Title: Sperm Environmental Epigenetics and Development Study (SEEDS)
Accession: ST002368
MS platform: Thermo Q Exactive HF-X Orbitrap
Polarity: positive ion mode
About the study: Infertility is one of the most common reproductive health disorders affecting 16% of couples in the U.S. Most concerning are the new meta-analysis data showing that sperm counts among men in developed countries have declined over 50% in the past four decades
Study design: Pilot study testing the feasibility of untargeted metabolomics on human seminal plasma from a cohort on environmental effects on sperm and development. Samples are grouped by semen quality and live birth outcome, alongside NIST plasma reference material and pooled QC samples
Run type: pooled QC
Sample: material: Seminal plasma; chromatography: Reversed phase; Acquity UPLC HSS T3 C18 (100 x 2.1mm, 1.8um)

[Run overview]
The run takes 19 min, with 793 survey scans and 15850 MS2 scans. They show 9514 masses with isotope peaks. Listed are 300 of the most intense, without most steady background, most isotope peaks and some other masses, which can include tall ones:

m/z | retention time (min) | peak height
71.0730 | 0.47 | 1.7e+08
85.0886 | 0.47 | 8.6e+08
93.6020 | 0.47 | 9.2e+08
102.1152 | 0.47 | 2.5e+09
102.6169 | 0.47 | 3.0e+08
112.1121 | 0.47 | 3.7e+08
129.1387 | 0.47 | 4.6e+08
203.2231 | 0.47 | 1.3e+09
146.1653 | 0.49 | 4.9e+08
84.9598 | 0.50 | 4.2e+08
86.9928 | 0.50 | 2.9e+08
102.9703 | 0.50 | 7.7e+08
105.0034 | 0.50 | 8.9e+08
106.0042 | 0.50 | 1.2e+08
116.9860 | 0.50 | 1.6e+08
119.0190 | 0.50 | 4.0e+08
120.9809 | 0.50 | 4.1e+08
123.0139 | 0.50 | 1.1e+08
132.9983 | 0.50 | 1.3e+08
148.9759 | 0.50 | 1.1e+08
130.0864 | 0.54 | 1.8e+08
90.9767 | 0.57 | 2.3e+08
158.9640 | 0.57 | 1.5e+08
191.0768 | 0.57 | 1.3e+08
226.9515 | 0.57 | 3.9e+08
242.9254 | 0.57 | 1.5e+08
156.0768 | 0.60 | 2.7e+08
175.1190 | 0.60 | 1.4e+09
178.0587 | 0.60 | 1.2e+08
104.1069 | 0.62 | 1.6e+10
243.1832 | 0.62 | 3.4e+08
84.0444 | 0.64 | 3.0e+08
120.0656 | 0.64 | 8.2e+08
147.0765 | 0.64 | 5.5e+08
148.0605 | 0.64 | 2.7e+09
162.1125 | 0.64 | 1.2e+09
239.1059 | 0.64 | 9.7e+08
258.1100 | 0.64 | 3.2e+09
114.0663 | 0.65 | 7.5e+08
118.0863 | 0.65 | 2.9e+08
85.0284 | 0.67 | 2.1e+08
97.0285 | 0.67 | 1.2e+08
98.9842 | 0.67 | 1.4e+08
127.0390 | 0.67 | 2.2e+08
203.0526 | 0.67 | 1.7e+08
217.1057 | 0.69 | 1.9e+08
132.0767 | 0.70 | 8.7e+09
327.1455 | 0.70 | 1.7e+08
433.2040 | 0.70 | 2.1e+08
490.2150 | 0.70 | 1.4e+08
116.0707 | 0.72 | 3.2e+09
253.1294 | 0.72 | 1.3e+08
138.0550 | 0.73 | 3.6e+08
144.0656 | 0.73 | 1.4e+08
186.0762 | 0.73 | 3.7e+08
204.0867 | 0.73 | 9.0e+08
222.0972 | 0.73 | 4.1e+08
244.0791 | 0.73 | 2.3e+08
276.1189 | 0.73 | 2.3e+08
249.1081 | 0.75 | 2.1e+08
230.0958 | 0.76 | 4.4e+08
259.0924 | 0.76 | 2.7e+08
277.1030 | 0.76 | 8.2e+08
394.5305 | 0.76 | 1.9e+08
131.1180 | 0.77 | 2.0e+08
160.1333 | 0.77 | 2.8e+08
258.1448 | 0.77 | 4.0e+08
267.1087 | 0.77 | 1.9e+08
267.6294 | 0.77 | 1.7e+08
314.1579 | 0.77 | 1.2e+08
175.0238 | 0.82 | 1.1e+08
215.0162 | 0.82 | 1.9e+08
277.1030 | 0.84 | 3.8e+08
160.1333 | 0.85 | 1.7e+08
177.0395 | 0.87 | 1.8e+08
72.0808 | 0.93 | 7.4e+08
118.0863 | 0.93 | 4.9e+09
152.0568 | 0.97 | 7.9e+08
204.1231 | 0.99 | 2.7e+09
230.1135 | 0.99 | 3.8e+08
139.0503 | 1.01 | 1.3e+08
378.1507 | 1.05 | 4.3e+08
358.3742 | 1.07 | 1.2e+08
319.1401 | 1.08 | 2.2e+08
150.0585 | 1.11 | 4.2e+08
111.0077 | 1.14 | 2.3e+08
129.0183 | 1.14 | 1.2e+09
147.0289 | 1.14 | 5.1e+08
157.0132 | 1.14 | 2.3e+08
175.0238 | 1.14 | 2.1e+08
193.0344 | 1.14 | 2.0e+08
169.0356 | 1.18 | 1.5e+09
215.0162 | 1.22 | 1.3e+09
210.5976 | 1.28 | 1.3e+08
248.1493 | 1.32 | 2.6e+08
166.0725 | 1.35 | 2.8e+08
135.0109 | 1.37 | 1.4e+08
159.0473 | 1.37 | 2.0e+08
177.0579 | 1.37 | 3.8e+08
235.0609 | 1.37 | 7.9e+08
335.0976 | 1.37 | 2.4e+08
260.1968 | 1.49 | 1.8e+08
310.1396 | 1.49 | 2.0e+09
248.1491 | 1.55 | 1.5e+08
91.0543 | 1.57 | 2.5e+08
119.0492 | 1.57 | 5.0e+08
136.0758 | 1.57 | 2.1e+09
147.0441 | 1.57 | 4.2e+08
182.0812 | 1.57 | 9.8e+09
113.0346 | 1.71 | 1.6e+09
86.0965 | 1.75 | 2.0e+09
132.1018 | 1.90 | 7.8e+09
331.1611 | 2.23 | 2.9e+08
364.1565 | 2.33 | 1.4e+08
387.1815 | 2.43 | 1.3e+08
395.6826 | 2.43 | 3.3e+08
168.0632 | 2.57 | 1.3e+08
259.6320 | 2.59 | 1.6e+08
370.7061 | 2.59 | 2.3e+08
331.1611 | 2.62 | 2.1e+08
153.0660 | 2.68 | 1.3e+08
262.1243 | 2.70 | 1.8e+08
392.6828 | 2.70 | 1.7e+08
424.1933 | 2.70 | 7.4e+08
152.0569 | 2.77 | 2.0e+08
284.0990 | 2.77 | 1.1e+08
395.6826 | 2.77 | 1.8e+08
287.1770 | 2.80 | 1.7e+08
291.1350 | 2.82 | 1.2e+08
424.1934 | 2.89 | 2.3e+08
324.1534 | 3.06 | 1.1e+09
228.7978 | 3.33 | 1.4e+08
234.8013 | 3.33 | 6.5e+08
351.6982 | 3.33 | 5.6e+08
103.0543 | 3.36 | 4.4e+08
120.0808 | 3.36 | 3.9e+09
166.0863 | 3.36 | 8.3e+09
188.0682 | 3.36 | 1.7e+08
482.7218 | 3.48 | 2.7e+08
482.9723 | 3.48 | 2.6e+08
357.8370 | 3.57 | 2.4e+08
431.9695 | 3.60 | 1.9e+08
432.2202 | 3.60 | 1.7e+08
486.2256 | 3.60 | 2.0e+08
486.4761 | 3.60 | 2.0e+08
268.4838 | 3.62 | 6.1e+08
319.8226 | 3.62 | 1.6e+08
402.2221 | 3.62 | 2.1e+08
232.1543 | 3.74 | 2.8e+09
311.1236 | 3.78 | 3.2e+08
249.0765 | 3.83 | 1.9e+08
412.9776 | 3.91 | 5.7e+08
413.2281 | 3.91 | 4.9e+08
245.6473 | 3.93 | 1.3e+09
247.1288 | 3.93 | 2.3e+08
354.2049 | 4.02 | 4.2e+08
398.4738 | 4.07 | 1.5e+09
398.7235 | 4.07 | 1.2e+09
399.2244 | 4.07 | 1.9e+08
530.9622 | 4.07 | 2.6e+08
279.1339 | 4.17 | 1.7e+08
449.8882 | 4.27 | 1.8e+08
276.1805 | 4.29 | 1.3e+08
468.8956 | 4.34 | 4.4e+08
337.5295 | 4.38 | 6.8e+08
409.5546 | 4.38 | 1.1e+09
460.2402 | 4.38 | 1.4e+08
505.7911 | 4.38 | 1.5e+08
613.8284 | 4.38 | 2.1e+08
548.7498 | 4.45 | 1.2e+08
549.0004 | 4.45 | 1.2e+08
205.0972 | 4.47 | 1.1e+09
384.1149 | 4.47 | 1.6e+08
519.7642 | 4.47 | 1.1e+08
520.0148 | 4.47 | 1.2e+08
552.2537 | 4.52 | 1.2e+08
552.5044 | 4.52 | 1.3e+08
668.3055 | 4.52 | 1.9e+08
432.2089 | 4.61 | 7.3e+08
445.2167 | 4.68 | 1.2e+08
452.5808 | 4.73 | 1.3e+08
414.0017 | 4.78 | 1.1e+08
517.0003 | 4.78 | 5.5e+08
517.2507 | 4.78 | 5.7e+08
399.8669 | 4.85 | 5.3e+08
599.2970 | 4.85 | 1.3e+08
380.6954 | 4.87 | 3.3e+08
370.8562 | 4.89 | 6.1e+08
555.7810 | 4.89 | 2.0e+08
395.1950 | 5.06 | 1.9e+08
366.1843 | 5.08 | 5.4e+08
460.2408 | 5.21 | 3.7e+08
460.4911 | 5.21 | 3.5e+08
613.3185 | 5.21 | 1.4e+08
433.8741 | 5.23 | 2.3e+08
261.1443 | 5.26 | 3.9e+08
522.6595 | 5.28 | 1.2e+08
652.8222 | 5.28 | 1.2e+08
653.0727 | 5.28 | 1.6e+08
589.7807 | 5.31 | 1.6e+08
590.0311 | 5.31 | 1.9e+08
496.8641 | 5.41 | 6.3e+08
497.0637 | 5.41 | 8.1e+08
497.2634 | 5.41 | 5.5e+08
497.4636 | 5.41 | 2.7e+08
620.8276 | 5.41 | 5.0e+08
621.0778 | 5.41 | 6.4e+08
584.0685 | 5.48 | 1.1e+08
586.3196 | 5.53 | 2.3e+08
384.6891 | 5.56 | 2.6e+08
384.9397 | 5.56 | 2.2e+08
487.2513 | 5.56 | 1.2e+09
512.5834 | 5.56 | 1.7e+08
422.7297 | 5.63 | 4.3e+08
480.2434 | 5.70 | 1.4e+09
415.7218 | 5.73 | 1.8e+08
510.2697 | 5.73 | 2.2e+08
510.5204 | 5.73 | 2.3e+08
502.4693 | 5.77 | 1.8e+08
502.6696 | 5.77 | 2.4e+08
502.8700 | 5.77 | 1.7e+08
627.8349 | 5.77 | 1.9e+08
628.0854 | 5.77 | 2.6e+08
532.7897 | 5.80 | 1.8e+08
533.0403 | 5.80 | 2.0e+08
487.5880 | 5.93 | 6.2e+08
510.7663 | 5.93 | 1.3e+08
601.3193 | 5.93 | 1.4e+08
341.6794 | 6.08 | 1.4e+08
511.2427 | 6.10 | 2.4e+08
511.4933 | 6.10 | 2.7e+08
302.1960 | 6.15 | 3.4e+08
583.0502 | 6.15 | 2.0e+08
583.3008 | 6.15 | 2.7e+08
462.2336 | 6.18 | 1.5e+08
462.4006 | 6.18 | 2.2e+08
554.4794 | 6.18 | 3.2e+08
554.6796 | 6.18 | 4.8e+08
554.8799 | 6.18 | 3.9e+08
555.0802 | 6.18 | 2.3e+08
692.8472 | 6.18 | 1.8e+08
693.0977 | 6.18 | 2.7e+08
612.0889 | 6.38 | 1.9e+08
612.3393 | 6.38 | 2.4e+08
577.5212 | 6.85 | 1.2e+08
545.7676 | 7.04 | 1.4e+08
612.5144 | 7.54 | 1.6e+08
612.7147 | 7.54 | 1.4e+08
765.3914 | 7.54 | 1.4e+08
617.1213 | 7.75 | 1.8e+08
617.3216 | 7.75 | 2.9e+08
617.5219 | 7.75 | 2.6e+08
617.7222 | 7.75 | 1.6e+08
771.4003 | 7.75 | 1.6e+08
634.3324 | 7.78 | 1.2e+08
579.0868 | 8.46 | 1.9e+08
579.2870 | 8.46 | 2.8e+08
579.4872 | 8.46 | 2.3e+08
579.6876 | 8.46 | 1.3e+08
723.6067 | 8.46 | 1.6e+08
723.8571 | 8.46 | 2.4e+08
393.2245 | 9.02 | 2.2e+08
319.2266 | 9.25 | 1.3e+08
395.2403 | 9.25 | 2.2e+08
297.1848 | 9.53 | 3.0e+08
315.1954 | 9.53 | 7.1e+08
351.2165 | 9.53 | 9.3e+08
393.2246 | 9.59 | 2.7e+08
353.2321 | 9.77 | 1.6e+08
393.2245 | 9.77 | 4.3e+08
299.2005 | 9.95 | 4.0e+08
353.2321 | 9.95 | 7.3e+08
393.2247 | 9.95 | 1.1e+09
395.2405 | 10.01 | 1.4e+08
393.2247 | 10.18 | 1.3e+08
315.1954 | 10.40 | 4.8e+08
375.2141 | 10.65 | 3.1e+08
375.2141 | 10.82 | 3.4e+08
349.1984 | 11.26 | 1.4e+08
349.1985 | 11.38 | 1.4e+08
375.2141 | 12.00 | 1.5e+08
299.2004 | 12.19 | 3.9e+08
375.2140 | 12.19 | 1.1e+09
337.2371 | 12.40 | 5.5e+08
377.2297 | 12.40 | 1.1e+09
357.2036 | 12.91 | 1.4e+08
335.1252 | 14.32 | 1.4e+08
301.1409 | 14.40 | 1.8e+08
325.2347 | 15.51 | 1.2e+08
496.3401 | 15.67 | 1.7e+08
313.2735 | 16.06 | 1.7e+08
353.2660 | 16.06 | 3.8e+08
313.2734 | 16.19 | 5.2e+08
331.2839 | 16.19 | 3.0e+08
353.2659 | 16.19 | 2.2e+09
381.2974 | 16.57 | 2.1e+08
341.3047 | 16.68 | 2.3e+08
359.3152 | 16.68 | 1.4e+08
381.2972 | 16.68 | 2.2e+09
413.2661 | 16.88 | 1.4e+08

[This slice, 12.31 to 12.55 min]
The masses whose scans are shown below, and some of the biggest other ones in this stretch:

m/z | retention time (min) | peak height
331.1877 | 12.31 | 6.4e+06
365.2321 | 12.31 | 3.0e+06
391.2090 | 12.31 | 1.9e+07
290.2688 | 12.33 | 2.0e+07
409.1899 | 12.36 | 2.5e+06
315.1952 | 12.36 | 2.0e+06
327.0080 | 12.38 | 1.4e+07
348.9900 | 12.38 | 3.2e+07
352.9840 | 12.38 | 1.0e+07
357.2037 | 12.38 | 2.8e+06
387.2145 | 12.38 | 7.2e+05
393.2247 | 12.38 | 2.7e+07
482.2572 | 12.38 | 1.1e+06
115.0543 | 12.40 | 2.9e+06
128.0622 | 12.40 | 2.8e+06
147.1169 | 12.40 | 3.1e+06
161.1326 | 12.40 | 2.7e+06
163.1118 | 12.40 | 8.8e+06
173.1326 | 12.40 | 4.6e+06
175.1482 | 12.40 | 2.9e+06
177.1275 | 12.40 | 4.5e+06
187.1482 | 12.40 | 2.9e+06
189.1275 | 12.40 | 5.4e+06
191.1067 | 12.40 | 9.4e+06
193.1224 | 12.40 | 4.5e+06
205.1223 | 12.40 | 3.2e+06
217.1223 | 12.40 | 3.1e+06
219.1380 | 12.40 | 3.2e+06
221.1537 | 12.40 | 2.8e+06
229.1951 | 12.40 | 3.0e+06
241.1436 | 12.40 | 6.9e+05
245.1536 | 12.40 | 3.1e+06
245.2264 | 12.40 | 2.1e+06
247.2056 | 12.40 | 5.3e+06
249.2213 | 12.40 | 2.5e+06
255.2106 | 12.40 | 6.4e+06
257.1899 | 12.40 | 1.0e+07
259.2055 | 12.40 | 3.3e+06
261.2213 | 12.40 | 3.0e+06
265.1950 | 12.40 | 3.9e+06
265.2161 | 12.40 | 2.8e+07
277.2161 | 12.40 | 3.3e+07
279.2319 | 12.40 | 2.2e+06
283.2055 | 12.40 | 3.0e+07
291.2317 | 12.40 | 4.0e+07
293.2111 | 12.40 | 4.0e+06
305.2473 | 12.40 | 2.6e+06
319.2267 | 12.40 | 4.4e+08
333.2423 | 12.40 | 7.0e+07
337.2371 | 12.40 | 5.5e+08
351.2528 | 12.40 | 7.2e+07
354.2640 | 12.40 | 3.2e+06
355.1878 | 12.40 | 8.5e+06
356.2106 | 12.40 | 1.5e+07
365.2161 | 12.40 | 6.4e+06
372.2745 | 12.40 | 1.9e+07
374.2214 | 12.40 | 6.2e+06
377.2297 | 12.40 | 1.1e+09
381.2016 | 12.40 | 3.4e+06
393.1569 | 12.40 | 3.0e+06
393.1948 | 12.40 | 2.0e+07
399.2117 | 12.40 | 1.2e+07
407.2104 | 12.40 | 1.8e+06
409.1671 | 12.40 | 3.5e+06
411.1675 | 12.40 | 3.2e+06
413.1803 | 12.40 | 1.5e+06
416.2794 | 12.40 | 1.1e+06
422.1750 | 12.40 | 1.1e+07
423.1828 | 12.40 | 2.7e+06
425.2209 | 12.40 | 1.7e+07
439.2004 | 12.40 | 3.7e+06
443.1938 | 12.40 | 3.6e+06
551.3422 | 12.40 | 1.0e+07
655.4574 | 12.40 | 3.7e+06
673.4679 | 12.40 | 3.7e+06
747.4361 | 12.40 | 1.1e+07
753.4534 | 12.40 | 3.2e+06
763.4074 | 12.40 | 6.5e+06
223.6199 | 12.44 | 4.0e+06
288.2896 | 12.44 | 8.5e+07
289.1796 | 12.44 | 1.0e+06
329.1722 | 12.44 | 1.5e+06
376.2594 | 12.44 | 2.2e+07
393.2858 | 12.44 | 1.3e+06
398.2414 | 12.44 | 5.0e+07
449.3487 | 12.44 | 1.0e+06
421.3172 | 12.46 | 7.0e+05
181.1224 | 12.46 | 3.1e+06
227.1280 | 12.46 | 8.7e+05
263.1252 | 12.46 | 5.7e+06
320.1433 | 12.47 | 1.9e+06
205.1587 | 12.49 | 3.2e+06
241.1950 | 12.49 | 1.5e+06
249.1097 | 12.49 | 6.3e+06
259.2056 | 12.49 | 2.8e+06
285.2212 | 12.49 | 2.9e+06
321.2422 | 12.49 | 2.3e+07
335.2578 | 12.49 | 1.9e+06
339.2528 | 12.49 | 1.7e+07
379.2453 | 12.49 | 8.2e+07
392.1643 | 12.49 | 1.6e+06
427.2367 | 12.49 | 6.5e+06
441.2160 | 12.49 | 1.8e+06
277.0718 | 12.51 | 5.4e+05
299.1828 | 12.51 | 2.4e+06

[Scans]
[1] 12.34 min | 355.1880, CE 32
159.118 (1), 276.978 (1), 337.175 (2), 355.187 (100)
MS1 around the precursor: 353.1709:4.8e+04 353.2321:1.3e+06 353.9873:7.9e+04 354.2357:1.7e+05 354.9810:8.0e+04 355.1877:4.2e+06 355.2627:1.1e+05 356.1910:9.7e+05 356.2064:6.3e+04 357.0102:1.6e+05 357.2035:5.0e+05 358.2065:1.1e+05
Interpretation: Best ion formula, uncertain: C20H28NaO4+. This scan alone may not settle the call.

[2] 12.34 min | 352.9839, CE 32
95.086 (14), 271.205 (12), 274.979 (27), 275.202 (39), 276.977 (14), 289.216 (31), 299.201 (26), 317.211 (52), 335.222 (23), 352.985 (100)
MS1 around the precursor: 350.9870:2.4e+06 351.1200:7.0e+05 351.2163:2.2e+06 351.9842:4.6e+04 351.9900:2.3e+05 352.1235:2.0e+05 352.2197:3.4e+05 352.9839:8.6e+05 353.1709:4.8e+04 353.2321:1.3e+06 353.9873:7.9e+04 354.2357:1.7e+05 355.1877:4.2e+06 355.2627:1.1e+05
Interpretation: Reads as inorganic or metal-containing ion. This scan alone may not settle the call. Estimated probability 0.78. The spectrum may be mixed.

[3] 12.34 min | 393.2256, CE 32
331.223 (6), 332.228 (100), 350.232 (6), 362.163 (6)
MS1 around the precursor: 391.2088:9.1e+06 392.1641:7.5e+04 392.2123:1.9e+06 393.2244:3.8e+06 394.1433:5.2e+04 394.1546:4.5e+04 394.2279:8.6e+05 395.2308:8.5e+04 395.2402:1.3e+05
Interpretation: Best ion formula, uncertain: C20H34NaO6+. This scan alone may not settle the call. Much of the strong signal is not assigned to this ion.

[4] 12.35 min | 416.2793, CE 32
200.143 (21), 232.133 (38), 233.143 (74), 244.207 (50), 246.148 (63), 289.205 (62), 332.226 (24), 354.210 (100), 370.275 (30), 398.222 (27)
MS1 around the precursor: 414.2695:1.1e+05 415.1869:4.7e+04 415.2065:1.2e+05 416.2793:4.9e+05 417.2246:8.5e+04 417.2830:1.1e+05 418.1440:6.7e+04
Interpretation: Neutral losses: CH2O2 to 370.275.

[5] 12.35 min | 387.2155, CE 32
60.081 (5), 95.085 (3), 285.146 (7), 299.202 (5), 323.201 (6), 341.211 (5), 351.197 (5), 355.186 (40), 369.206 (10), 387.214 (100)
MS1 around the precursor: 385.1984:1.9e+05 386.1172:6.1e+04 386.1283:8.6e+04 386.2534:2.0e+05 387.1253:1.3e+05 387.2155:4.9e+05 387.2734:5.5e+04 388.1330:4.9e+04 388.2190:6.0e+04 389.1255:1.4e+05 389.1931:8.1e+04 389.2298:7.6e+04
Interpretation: Ion formula C21H32NaO5+; adduct and structure open. This scan alone may not settle the call.

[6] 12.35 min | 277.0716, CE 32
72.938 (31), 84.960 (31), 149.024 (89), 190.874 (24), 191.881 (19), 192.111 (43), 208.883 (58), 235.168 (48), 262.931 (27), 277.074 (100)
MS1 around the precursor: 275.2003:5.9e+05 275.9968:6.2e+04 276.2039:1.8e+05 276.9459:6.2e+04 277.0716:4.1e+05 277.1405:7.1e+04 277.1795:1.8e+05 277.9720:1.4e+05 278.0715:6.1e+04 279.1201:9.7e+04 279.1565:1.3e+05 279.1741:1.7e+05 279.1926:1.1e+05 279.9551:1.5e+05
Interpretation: Reads as inorganic or metal-containing ion. This scan alone may not settle the call. Estimated probability 0.78.

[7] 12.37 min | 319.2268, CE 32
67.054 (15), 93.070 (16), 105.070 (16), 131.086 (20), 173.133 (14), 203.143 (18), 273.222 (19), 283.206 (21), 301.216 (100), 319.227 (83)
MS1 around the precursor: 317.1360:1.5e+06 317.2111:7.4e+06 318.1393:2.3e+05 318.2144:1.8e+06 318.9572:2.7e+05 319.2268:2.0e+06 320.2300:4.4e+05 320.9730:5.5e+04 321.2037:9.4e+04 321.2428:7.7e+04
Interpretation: Ion formula C20H31O3+; adduct and structure open. Estimated probability 1.00.
Peak formulas, by exact mass: 67.054 C5H7+ | 93.070 C7H9+ | 105.070 C8H9+ | 131.086 C10H11+ | 173.133 C13H17+ | 203.143 C14H19O+ | 273.222 C19H29O+ | 283.206 C20H27O+ | 301.216 C20H29O2+ | 319.227 C20H31O3+ precursor

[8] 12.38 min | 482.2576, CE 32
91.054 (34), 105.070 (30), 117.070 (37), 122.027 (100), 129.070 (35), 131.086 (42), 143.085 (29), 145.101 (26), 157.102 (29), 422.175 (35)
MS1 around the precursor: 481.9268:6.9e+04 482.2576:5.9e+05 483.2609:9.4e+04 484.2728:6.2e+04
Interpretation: C25H40NO6S+; most likely C25H39NO6S as [M+H]+. No structure assigned. Estimated probability 0.93.
Peak formulas, by exact mass: 91.054 C7H7+ | 105.070 C8H9+ | 117.070 C9H9+ | 122.027 C3H8NO2S+ | 129.070 C10H9+ | 131.086 C10H11+ | 143.085 C11H11+ | 145.101 C11H13+ | 157.102 C12H13+ | 422.175 C22H30O6S+•

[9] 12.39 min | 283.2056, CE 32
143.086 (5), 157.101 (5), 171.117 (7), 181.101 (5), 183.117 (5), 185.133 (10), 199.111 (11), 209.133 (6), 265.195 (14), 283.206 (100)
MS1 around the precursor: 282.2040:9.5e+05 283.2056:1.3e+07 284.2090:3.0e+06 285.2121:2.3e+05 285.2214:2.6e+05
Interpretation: Elutes with scan 7, whose fragments include this mass, so it may be a piece formed before the scan. Going by this scan only: Ion formula C20H27O+; adduct and structure open. Estimated probability 1.00.
Peak formulas, by exact mass: 143.086 C11H11+ | 157.101 C12H13+ | 171.117 C13H15+ | 181.101 C14H13+ | 183.117 C14H15+ | 185.133 C14H17+ | 199.111 C14H15O+ | 209.133 C16H17+ | 265.195 C20H25+ | 283.206 C20H27O+ precursor

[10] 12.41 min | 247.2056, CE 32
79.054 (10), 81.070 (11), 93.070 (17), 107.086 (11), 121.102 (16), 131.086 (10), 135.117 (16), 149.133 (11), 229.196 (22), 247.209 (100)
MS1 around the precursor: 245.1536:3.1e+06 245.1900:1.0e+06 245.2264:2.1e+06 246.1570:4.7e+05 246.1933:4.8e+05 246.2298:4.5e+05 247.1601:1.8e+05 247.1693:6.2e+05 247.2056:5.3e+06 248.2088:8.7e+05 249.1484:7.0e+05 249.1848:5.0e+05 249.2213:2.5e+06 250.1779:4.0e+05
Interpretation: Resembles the [M+H-H2O]+ spectrum of 2-Methyl-6-methylidene-9-propan-2-yl-11-oxatricyclo[6.2.1.01,5]undecan-8-ol (C=C1CC2(O)OC3(CC2C(C)C)C(C)CCC13, m/z 219.1743); the precursor differs by +C2H4. Ion formula C17H27O+. The formula is firmer than the structure.
Peak formulas, by exact mass: 79.054 C6H7+ | 81.070 C6H9+ | 93.070 C7H9+ | 107.086 C8H11+ | 121.102 C9H13+ | 131.086 C10H11+ | 135.117 C10H15+ | 149.133 C11H17+ | 229.196 C17H25+

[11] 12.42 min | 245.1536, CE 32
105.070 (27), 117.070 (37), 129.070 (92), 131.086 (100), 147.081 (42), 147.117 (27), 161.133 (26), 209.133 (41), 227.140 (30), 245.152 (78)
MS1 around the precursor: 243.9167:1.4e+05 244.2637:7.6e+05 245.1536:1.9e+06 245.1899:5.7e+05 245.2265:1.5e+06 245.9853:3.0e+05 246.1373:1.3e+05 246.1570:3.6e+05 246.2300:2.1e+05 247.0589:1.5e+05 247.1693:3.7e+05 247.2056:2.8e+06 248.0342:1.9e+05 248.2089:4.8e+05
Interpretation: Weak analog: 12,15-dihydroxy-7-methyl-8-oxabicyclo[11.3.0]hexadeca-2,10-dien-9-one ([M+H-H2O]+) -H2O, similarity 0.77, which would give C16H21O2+. Candidate ion formulas, none certain: C16H21O2+ 0.96. Assuming C16H21O2+: peaks explained: 209.133 C16H17+, 161.133 C12H17+, 147.117 C11H15+, 147.081 C10H11O+, 131.086 C10H11+, 129.070 C10H9+, 117.070 C9H9+, 105.070 C8H9+. Neutral losses: 2 H2O to 209.133. The spectrum may be mixed.

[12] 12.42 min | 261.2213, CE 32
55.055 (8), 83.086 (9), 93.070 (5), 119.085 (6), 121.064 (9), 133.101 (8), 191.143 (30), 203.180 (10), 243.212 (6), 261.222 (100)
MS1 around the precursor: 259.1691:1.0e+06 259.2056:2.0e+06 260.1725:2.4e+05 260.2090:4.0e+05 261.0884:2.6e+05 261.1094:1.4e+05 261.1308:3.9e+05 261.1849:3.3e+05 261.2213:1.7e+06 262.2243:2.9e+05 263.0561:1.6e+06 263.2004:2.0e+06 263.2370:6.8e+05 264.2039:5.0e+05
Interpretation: Ion formula C18H29O+; adduct and structure open. Estimated probability 1.00.
Peak formulas, by exact mass: 55.055 C4H7+ | 83.086 C6H11+ | 93.070 C7H9+ | 119.085 C9H11+ | 121.064 C8H9O+ | 133.101 C10H13+ | 191.143 C13H19O+ | 203.180 C15H23+ | 243.212 C18H27+ | 261.222 C18H29O+ precursor

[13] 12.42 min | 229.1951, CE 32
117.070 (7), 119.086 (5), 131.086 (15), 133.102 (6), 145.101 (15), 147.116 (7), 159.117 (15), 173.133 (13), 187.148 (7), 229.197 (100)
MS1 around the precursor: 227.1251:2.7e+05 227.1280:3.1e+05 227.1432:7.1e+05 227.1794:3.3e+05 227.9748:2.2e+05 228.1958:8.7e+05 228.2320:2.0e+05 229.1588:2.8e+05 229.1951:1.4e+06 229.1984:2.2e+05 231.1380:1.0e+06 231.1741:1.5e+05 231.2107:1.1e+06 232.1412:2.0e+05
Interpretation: Ion formula C17H25+; adduct and structure open. Estimated probability 1.00.
Peak formulas, by exact mass: 117.070 C9H9+ | 119.086 C9H11+ | 131.086 C10H11+ | 133.102 C10H13+ | 145.101 C11H13+ | 147.116 C11H15+ | 159.117 C12H15+ | 173.133 C13H17+ | 187.148 C14H19+ | 229.197 C17H25+ precursor

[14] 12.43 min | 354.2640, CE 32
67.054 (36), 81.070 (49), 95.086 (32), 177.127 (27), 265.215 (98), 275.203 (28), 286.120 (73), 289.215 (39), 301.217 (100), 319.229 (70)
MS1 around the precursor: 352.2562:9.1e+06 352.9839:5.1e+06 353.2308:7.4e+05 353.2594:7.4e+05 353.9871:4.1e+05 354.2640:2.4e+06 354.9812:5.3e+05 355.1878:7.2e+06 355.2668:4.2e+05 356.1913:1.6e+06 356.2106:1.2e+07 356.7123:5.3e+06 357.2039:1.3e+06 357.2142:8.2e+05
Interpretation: Ion formula C20H36NO4+; adduct and structure open. This scan alone may not settle the call.

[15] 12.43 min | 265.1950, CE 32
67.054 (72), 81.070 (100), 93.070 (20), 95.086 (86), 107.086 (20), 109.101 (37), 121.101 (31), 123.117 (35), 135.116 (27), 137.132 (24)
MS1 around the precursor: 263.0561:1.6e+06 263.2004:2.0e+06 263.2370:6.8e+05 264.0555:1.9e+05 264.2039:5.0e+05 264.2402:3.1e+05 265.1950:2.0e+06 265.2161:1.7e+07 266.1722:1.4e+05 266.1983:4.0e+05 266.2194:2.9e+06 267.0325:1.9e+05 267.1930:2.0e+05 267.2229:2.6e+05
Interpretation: Ion formula C20H25+; adduct and structure open. Estimated probability 0.92.
Peak formulas, by exact mass: 67.054 C5H7+ | 81.070 C6H9+ | 93.070 C7H9+ | 95.086 C7H11+ | 107.086 C8H11+ | 109.101 C8H13+ | 121.101 C9H13+ | 123.117 C9H15+ | 135.116 C10H15+ | 137.132 C10H17+

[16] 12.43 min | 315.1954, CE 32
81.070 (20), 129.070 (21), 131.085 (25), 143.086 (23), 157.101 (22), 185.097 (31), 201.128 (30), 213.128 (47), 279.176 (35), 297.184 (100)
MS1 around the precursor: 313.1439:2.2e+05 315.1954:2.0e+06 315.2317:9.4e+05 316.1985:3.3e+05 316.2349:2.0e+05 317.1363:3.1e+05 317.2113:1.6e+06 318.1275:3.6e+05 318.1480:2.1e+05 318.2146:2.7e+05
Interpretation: Neutral losses: H2O to 297.184, 2 H2O to 279.176. Fragments with one fitting formula: 157.101 C12H13+, 143.086 C11H11+, 131.085 C10H11+, 129.070 C10H9+, 81.070 C6H9+.

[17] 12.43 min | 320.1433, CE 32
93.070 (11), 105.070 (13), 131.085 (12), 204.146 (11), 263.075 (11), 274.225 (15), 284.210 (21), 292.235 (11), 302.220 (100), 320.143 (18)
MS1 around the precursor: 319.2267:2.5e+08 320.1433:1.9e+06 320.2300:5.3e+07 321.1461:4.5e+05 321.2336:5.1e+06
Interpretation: Fragments with one fitting formula: 131.085 C10H11+, 105.070 C8H9+, 93.070 C7H9+. The spectrum may be mixed.

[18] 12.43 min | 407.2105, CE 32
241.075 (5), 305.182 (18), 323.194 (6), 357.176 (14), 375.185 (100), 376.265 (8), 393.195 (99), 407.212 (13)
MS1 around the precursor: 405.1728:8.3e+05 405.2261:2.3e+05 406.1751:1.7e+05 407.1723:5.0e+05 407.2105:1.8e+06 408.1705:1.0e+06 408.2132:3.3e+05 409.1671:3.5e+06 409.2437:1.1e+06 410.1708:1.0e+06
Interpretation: Candidate ion formulas, none certain: C19H37O5P2+ 0.17. Neutral losses: CH4O to 375.185.

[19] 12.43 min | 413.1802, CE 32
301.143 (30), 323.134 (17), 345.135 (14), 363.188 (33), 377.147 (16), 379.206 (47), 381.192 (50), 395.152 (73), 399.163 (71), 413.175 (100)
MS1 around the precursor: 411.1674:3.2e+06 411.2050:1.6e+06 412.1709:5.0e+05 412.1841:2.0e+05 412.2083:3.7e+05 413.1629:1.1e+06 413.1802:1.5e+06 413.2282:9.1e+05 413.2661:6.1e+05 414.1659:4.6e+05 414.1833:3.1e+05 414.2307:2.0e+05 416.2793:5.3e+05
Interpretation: Unknown. The spectrum may be mixed.

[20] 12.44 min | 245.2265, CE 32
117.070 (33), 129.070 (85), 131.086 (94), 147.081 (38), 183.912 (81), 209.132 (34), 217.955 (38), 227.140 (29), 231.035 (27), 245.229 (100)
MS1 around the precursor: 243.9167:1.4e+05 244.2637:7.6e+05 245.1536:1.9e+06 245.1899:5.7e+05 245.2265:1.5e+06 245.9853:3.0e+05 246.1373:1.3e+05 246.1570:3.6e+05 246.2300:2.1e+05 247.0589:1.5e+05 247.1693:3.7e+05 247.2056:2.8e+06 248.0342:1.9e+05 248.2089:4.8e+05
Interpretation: Fragments with one fitting formula: 131.086 C10H11+, 117.070 C9H9+. The spectrum may be mixed.

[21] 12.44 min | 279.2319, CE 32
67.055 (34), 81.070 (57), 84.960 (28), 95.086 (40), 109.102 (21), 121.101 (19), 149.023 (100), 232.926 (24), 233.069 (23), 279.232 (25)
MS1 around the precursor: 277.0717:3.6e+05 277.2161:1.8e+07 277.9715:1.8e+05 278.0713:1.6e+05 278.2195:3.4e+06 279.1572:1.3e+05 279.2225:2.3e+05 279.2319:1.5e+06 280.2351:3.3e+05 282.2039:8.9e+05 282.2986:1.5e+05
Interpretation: Ion formula C18H31O2+; adduct and structure open.

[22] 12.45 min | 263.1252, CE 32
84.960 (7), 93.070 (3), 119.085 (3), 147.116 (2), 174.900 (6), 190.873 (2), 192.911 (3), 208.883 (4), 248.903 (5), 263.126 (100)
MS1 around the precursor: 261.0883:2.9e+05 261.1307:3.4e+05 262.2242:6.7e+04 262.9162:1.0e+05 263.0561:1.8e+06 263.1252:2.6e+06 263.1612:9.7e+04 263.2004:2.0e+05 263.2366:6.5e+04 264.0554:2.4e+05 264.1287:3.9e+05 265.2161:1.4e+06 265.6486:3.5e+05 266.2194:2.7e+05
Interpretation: Reads as inorganic or metal-containing ion. Estimated probability 0.80.

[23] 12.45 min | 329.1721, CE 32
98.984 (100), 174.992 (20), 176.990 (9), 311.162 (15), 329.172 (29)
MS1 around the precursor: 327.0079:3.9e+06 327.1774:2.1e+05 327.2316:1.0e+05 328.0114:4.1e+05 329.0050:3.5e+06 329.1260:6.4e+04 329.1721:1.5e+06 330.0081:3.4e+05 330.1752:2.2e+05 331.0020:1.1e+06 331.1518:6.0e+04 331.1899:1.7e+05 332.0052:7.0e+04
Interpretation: Candidate ion formulas, none certain: C13H30O7P+ 0.64; C18H26NaO4+ 0.13. If right, neutral C13H29O7P, [M+H]+. Assuming C13H30O7P+: assigned ions: 311.162 C13H28O6P+, 98.984 H4O4P+. The spectrum may be mixed.

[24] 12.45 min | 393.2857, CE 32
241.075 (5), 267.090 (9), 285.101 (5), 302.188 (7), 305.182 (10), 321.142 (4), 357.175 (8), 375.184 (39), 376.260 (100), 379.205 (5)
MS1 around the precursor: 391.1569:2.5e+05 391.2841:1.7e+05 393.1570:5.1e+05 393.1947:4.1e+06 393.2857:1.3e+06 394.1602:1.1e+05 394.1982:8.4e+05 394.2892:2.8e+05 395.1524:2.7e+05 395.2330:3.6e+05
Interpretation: Tentatively CC(C)(C)C(=O)Nc1cc(NC(=O)C(C)(C)C)cc(NC(=O)C(C)(C)C)c1 (C21H33N3O3, [M+NH4]+). Estimated probability 0.61. Class: Benzene and substituted derivatives. This scan alone may not settle the call. The spectrum may be mixed.
Chance of each structure for C21H33N3O3 [M+NH4]+: CC(C)(C)C(=O)Nc1cc(NC(=O)C(C)(C)C)cc(NC(=O)C(C)(C)C)c1 0.61 | N-[3,5-bis(2-methylbutanoylamino)phenyl]-2-methylbutanamide, CCC(C)C(=O)Nc1cc(NC(=O)C(C)CC)cc(NC(=O)C(C)CC)c1 0.04 | none of these 0.35
Peak formulas, by exact mass: 376.260 C21H34N3O3+

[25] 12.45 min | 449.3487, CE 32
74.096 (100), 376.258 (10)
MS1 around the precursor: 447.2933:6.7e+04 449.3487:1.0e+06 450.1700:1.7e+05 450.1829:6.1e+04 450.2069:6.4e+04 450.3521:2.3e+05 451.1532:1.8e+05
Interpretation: Candidate ion formulas, none certain: C25H45N4O3+ 0.31. Fragments with one fitting formula: 74.096 C4H12N+.

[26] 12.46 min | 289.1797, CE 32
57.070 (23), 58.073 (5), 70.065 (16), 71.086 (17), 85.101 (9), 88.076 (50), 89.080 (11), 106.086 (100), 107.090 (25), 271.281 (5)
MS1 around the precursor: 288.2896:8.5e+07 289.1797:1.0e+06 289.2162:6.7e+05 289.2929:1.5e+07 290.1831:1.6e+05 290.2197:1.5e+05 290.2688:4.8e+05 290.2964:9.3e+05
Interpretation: Fragments with one fitting formula: 88.076 C4H10NO+, 85.101 C6H13+, 71.086 C5H11+, 70.065 C4H8N+, 57.070 C4H9+. The spectrum may be mixed.

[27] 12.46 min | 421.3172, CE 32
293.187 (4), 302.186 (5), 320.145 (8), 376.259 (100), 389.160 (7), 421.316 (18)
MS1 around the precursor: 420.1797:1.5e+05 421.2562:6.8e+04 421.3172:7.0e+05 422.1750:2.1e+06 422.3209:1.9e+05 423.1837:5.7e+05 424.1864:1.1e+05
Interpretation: Candidate ion formulas, none certain: C23H41N4O3+ 0.52. If right, neutral C23H40N4O3, [M+H]+. Assuming C23H41N4O3+: fragments: 376.259 C21H34N3O3+, 293.187 C16H25N2O3+. Neutral losses: C2H7N to 376.259.

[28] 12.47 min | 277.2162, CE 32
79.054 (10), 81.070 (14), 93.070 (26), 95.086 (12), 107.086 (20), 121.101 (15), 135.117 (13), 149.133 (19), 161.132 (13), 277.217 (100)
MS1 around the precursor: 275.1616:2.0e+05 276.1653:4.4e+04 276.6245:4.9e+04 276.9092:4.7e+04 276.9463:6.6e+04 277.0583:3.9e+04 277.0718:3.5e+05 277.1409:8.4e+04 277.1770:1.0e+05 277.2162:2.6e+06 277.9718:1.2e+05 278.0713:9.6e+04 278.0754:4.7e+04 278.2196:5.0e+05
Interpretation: Ion formula C18H29O2+; adduct and structure open. Estimated probability 1.00.
Peak formulas, by exact mass: 79.054 C6H7+ | 81.070 C6H9+ | 93.070 C7H9+ | 95.086 C7H11+ | 107.086 C8H11+ | 121.101 C9H13+ | 135.117 C10H15+ | 149.133 C11H17+ | 161.132 C12H17+ | 277.217 C18H29O2+ precursor

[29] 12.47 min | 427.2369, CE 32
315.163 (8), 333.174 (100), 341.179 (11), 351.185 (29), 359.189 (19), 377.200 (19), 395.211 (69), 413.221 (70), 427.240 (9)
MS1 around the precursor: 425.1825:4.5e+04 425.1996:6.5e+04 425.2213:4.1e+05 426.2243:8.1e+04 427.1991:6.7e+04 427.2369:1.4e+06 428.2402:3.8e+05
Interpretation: Candidate ion formulas, none certain: C19H41O6P2+ 0.80. If right, neutral C19H40O6P2, [M+H]+. Assuming C19H41O6P2+: fragment formulas: 413.221 C18H39O6P2+, 395.211 C18H37O5P2+, 377.200 C18H35O4P2+, 359.189 C18H33O3P2+, 351.185 C16H33O4P2+, 333.174 C16H31O3P2+. Neutral losses: CH4O to 395.211.

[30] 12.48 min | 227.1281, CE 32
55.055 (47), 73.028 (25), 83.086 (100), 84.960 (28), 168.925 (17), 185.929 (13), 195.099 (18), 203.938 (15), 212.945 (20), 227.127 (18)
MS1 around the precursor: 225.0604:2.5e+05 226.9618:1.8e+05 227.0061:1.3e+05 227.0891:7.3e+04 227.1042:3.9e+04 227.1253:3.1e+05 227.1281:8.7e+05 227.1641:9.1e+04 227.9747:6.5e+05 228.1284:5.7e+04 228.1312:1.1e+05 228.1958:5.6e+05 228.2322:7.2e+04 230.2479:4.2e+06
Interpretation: C12H19O4+; most likely C12H18O4 as [M+H]+. No structure assigned. Estimated probability 0.98.
Chance of each structure for C12H18O4 [M+H]+: 1,6-Bis(acryloyloxy)hexane, C=CC(=O)OCCCCCCOC(=O)C=C 0.29 | (3-methyl-5-prop-2-enoyloxypentyl) prop-2-enoate, C=CC(=O)OCCC(C)CCOC(=O)C=C 0.06 | none of these 0.65
Peak formulas, by exact mass: 55.055 C4H7+ | 73.028 C3H5O2+ | 83.086 C6H11+ | 227.127 C12H19O4+ precursor

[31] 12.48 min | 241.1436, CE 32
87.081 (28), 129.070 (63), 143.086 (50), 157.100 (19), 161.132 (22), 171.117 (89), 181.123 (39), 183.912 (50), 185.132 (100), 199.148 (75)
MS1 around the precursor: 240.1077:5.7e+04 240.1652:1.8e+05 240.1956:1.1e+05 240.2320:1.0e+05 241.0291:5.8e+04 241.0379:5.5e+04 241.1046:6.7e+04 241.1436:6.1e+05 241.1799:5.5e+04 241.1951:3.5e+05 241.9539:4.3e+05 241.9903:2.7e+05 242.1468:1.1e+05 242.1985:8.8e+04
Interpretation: Best ion formula, uncertain: C13H21O4+. The call may need more than this one scan.

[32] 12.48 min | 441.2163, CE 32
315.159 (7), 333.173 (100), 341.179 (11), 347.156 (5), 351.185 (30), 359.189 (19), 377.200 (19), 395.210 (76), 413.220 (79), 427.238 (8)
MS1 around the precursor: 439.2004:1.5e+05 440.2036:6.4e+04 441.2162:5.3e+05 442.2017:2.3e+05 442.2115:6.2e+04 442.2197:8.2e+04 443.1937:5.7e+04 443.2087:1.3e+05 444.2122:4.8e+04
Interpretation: Candidate ion formulas, none certain: C22H34ClN2O5+ 0.10. Neutral losses: CH2O2 to 395.210, CH2O2 + H2O to 377.200.

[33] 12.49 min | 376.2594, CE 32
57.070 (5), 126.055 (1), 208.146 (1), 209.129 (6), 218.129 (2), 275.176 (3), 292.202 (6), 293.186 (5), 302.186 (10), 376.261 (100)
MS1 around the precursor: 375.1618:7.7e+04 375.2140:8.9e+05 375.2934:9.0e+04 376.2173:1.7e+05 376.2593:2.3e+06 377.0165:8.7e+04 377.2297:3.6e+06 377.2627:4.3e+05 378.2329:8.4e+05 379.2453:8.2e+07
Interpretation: Comes out with scan 24, and the two masses fit one molecule, C21H33N3O3, as [M+NH4]+ there and [M+H]+ here. That would make the ion C21H34N3O3+.
Peak formulas, by exact mass: 57.070 C4H9+ | 126.055 C6H8NO2+ | 209.129 C11H17N2O2+ | 218.129 C12H16N3O+ | 275.176 C16H23N2O2+ | 292.202 C16H26N3O2+ | 293.186 C16H25N2O3+ | 302.186 C17H24N3O2+ | 376.261 C21H34N3O3+ precursor

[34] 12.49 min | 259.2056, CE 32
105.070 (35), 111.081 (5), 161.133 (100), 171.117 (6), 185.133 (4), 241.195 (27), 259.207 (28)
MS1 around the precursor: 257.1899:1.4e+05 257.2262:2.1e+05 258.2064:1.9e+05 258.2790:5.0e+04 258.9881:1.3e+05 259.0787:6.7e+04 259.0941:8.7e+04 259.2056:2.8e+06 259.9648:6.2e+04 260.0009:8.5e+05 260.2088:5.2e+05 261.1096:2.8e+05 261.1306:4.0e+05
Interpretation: Ion formula C18H27O+; adduct and structure open. Estimated probability 1.00.
Peak formulas, by exact mass: 105.070 C8H9+ | 111.081 C7H11O+ | 161.133 C12H17+ | 171.117 C13H15+ | 185.133 C14H17+ | 241.195 C18H25+ | 259.207 C18H27O+ precursor

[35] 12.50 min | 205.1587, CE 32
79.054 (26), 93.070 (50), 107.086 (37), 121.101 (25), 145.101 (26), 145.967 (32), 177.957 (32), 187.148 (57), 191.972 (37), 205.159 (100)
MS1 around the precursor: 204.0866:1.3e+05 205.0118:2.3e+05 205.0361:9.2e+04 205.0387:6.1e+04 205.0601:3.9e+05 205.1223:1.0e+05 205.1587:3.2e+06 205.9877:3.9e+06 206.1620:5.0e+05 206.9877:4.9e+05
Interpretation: Tentatively the lipid FA 14:3 (C14H22O2, [M+H-H2O]+). Estimated probability 0.50.
Peak formulas, by exact mass: 79.054 C6H7+ | 93.070 C7H9+ | 107.086 C8H11+ | 121.101 C9H13+ | 145.101 C11H13+ | 187.148 C14H19+ | 205.159 C14H21O+ precursor

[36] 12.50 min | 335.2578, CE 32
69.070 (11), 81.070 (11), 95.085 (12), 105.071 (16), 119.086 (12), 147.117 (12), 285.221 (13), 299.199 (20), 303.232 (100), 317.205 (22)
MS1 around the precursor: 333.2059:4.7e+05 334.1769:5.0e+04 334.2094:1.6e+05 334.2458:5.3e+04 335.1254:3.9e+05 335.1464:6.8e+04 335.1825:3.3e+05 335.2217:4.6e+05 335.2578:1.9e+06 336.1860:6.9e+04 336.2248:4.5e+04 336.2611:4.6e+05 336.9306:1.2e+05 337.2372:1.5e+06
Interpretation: Candidate ion formulas, none certain: C21H35O3+ 0.78. Assuming C21H35O3+: fragment formulas: 303.232 C20H31O2+, 285.221 C20H29O+, 147.117 C11H15+, 119.086 C9H11+, 105.071 C8H9+, 95.085 C7H11+, 81.070 C6H9+, 69.070 C5H9+. Neutral losses: CH4O to 303.232.

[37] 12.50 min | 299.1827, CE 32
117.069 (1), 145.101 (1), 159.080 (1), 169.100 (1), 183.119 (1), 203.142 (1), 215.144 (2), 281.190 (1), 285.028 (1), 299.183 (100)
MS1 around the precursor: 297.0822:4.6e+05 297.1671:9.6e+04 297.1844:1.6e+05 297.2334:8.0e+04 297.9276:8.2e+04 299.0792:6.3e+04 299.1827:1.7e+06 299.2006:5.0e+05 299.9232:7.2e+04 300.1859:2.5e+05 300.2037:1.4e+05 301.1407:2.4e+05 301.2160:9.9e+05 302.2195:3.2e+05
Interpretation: Best ion formula, uncertain: C20H25O2+. What was isolated is the M+2 isotope of that ion. Estimated probability 0.57.

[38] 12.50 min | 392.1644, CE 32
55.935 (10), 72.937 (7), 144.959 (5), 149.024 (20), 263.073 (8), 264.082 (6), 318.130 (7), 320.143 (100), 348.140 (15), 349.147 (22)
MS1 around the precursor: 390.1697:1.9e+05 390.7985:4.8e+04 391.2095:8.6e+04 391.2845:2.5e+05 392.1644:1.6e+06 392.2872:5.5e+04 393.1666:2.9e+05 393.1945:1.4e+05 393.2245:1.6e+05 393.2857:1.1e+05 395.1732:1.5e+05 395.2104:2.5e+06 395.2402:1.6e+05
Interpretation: Candidate ion formulas, none certain: C19H26N3O4S+ 0.22.

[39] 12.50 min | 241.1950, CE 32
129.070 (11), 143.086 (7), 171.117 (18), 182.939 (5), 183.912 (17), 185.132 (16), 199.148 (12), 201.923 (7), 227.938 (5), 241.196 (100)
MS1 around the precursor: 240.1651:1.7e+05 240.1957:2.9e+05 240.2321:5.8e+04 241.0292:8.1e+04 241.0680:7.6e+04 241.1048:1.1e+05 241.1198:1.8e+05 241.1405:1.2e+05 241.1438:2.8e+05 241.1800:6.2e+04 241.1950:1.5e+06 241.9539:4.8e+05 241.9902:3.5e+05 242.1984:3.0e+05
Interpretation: Appears at about the same time as scan 34, whose fragments include this mass, so it may be a piece formed before the scan. Going by this scan only: Ion formula C18H25+; adduct and structure open. Estimated probability 0.98.
Peak formulas, by exact mass: 129.070 C10H9+ | 143.086 C11H11+ | 171.117 C13H15+ | 185.132 C14H17+ | 199.148 C15H19+ | 241.196 C18H25+ precursor

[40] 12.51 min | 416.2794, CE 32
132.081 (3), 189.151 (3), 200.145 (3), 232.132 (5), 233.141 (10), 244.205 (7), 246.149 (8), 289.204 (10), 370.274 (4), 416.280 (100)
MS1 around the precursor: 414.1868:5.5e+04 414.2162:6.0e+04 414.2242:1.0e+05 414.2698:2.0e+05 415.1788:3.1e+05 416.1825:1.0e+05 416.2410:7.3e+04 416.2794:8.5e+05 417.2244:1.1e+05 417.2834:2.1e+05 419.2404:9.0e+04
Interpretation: Ion formula C25H38NO4+; adduct and structure open. Estimated probability 0.98.
Peak formulas, by exact mass: 132.081 C9H10N+ | 189.151 C13H19N+• | 200.145 C14H18N+ | 233.141 C14H19NO2+• | 244.205 C17H26N+ | 246.149 C15H20NO2+ | 289.204 C18H27NO2+• | 370.274 C24H36NO2+ | 416.280 C25H38NO4+ precursor

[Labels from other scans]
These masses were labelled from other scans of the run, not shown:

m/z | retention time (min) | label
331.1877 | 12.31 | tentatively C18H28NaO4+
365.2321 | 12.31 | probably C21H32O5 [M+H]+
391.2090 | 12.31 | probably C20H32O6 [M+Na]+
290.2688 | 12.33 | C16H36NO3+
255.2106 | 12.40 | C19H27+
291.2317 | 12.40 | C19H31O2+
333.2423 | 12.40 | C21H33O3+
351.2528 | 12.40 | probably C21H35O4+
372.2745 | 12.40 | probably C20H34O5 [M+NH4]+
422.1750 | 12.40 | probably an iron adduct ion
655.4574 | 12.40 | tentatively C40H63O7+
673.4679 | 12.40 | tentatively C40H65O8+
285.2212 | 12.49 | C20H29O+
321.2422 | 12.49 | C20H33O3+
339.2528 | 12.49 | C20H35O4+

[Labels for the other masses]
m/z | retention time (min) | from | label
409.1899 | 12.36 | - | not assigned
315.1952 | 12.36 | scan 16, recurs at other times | not assigned (perhaps background, or a peak's tail)
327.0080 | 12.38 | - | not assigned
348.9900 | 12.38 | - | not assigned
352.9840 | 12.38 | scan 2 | probably an inorganic or metal-containing ion
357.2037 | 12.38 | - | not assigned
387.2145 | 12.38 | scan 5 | probably C21H32NaO5+
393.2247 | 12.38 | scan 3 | tentatively C20H34NaO6+ (the spectrum may be mixed)
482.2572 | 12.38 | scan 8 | probably C25H39NO6S [M+H]+
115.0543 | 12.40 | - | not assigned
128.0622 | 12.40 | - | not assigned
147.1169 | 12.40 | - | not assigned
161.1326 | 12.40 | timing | probably an in-source fragment of the molecule that gives 277.2161 (C18H29O2+)
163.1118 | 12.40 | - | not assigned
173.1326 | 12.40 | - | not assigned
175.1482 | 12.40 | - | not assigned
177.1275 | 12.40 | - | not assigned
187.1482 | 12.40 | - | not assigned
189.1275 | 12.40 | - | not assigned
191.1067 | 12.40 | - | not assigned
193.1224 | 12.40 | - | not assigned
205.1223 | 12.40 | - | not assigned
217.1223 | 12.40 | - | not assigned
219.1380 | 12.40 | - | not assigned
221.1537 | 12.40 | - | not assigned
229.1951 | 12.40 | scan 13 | C17H25+
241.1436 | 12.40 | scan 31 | tentatively C13H21O4+
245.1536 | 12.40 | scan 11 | not assigned
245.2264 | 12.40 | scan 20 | not assigned
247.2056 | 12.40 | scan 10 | C17H27O+
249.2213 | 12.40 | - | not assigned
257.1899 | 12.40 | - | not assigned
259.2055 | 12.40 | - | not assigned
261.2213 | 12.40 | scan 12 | C18H29O+
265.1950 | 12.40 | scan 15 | C20H25+
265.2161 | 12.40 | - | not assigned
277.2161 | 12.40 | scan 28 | C18H29O2+
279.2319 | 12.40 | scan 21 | probably C18H31O2+
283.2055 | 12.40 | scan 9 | C20H27O+
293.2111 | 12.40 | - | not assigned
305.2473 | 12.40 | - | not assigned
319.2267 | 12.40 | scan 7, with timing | probably [M+H-2H2O]+ of the molecule that gives 372.2745 (C20H34O5)
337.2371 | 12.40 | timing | probably [M+H-H2O]+ of the molecule that gives 372.2745 (C20H34O5)
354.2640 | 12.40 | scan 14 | probably C20H36NO4+
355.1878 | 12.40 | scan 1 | tentatively C20H28NaO4+
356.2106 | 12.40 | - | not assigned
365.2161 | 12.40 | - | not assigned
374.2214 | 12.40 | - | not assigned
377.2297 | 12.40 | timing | probably [M+Na]+ of the molecule that gives 372.2745 (C20H34O5)
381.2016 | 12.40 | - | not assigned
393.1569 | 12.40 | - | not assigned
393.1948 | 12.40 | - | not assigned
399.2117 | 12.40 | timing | probably [M+2Na-H]+ of the molecule that gives 372.2745 (C20H34O5)
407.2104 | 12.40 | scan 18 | not assigned
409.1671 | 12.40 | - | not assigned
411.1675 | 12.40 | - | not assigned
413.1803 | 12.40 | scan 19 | not assigned
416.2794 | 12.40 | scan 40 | C25H38NO4+
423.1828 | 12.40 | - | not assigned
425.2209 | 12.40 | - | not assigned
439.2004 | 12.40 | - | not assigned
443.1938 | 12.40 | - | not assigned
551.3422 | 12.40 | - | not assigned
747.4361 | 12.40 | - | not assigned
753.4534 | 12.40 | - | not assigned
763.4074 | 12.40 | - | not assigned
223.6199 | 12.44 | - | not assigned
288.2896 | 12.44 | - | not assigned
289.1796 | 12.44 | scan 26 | not assigned
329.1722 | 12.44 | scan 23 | not assigned
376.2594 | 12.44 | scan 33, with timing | probably [M+H]+ of the molecule that gives 393.2858 (C21H33N3O3), usually a lab contaminant
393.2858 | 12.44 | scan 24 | tentatively CC(C)(C)C(=O)Nc1cc(NC(=O)C(C)(C)C)cc(NC(=O)C(C)(C)C)c1, C21H33N3O3 [M+NH4]+ (the spectrum may be mixed), usually a lab contaminant
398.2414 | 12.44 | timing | probably [M+Na]+ of the molecule that gives 393.2858 (C21H33N3O3), usually a lab contaminant
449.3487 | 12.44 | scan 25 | not assigned
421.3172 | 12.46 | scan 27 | not assigned
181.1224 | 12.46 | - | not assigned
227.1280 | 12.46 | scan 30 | probably C12H18O4 [M+H]+
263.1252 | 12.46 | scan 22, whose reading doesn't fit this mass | not assigned
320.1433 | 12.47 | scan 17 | not assigned
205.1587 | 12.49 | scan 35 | tentatively FA 14:3, C14H22O2 [M+H-H2O]+
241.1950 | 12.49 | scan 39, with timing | C18H25+, probably an in-source fragment of the molecule that gives 259.2056 (C18H27O+)
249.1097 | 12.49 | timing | probably [M+Na]+ of the molecule that gives 227.1280 (C12H18O4)
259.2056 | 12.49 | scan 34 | C18H27O+
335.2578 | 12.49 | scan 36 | not assigned
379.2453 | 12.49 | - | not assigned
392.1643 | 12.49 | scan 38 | not assigned
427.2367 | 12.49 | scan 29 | not assigned
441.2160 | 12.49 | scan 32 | not assigned
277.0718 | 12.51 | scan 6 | probably an inorganic or metal-containing ion
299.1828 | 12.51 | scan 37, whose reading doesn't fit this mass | not assigned

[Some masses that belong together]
- At 12.40 min, 5 masses probably come from one molecule, C20H34O5: 372.2745 [M+NH4]+, 377.2297 [M+Na]+, 337.2371 [M+H-H2O]+, 319.2267 [M+H-2H2O]+ and 399.2117 [M+2Na-H]+.
- At 12.44 min, 3 masses probably come from one molecule, tentatively CC(C)(C)C(=O)Nc1cc(NC(=O)C(C)(C)C)cc(NC(=O)C(C)(C)C)c1 (C21H33N3O3), usually a lab contaminant: 393.2858 [M+NH4]+, 376.2594 [M+H]+ and 398.2414 [M+Na]+.
- At 12.46 min, 2 masses probably come from one molecule, C12H18O4: 227.1280 [M+H]+ and 249.1097 [M+Na]+.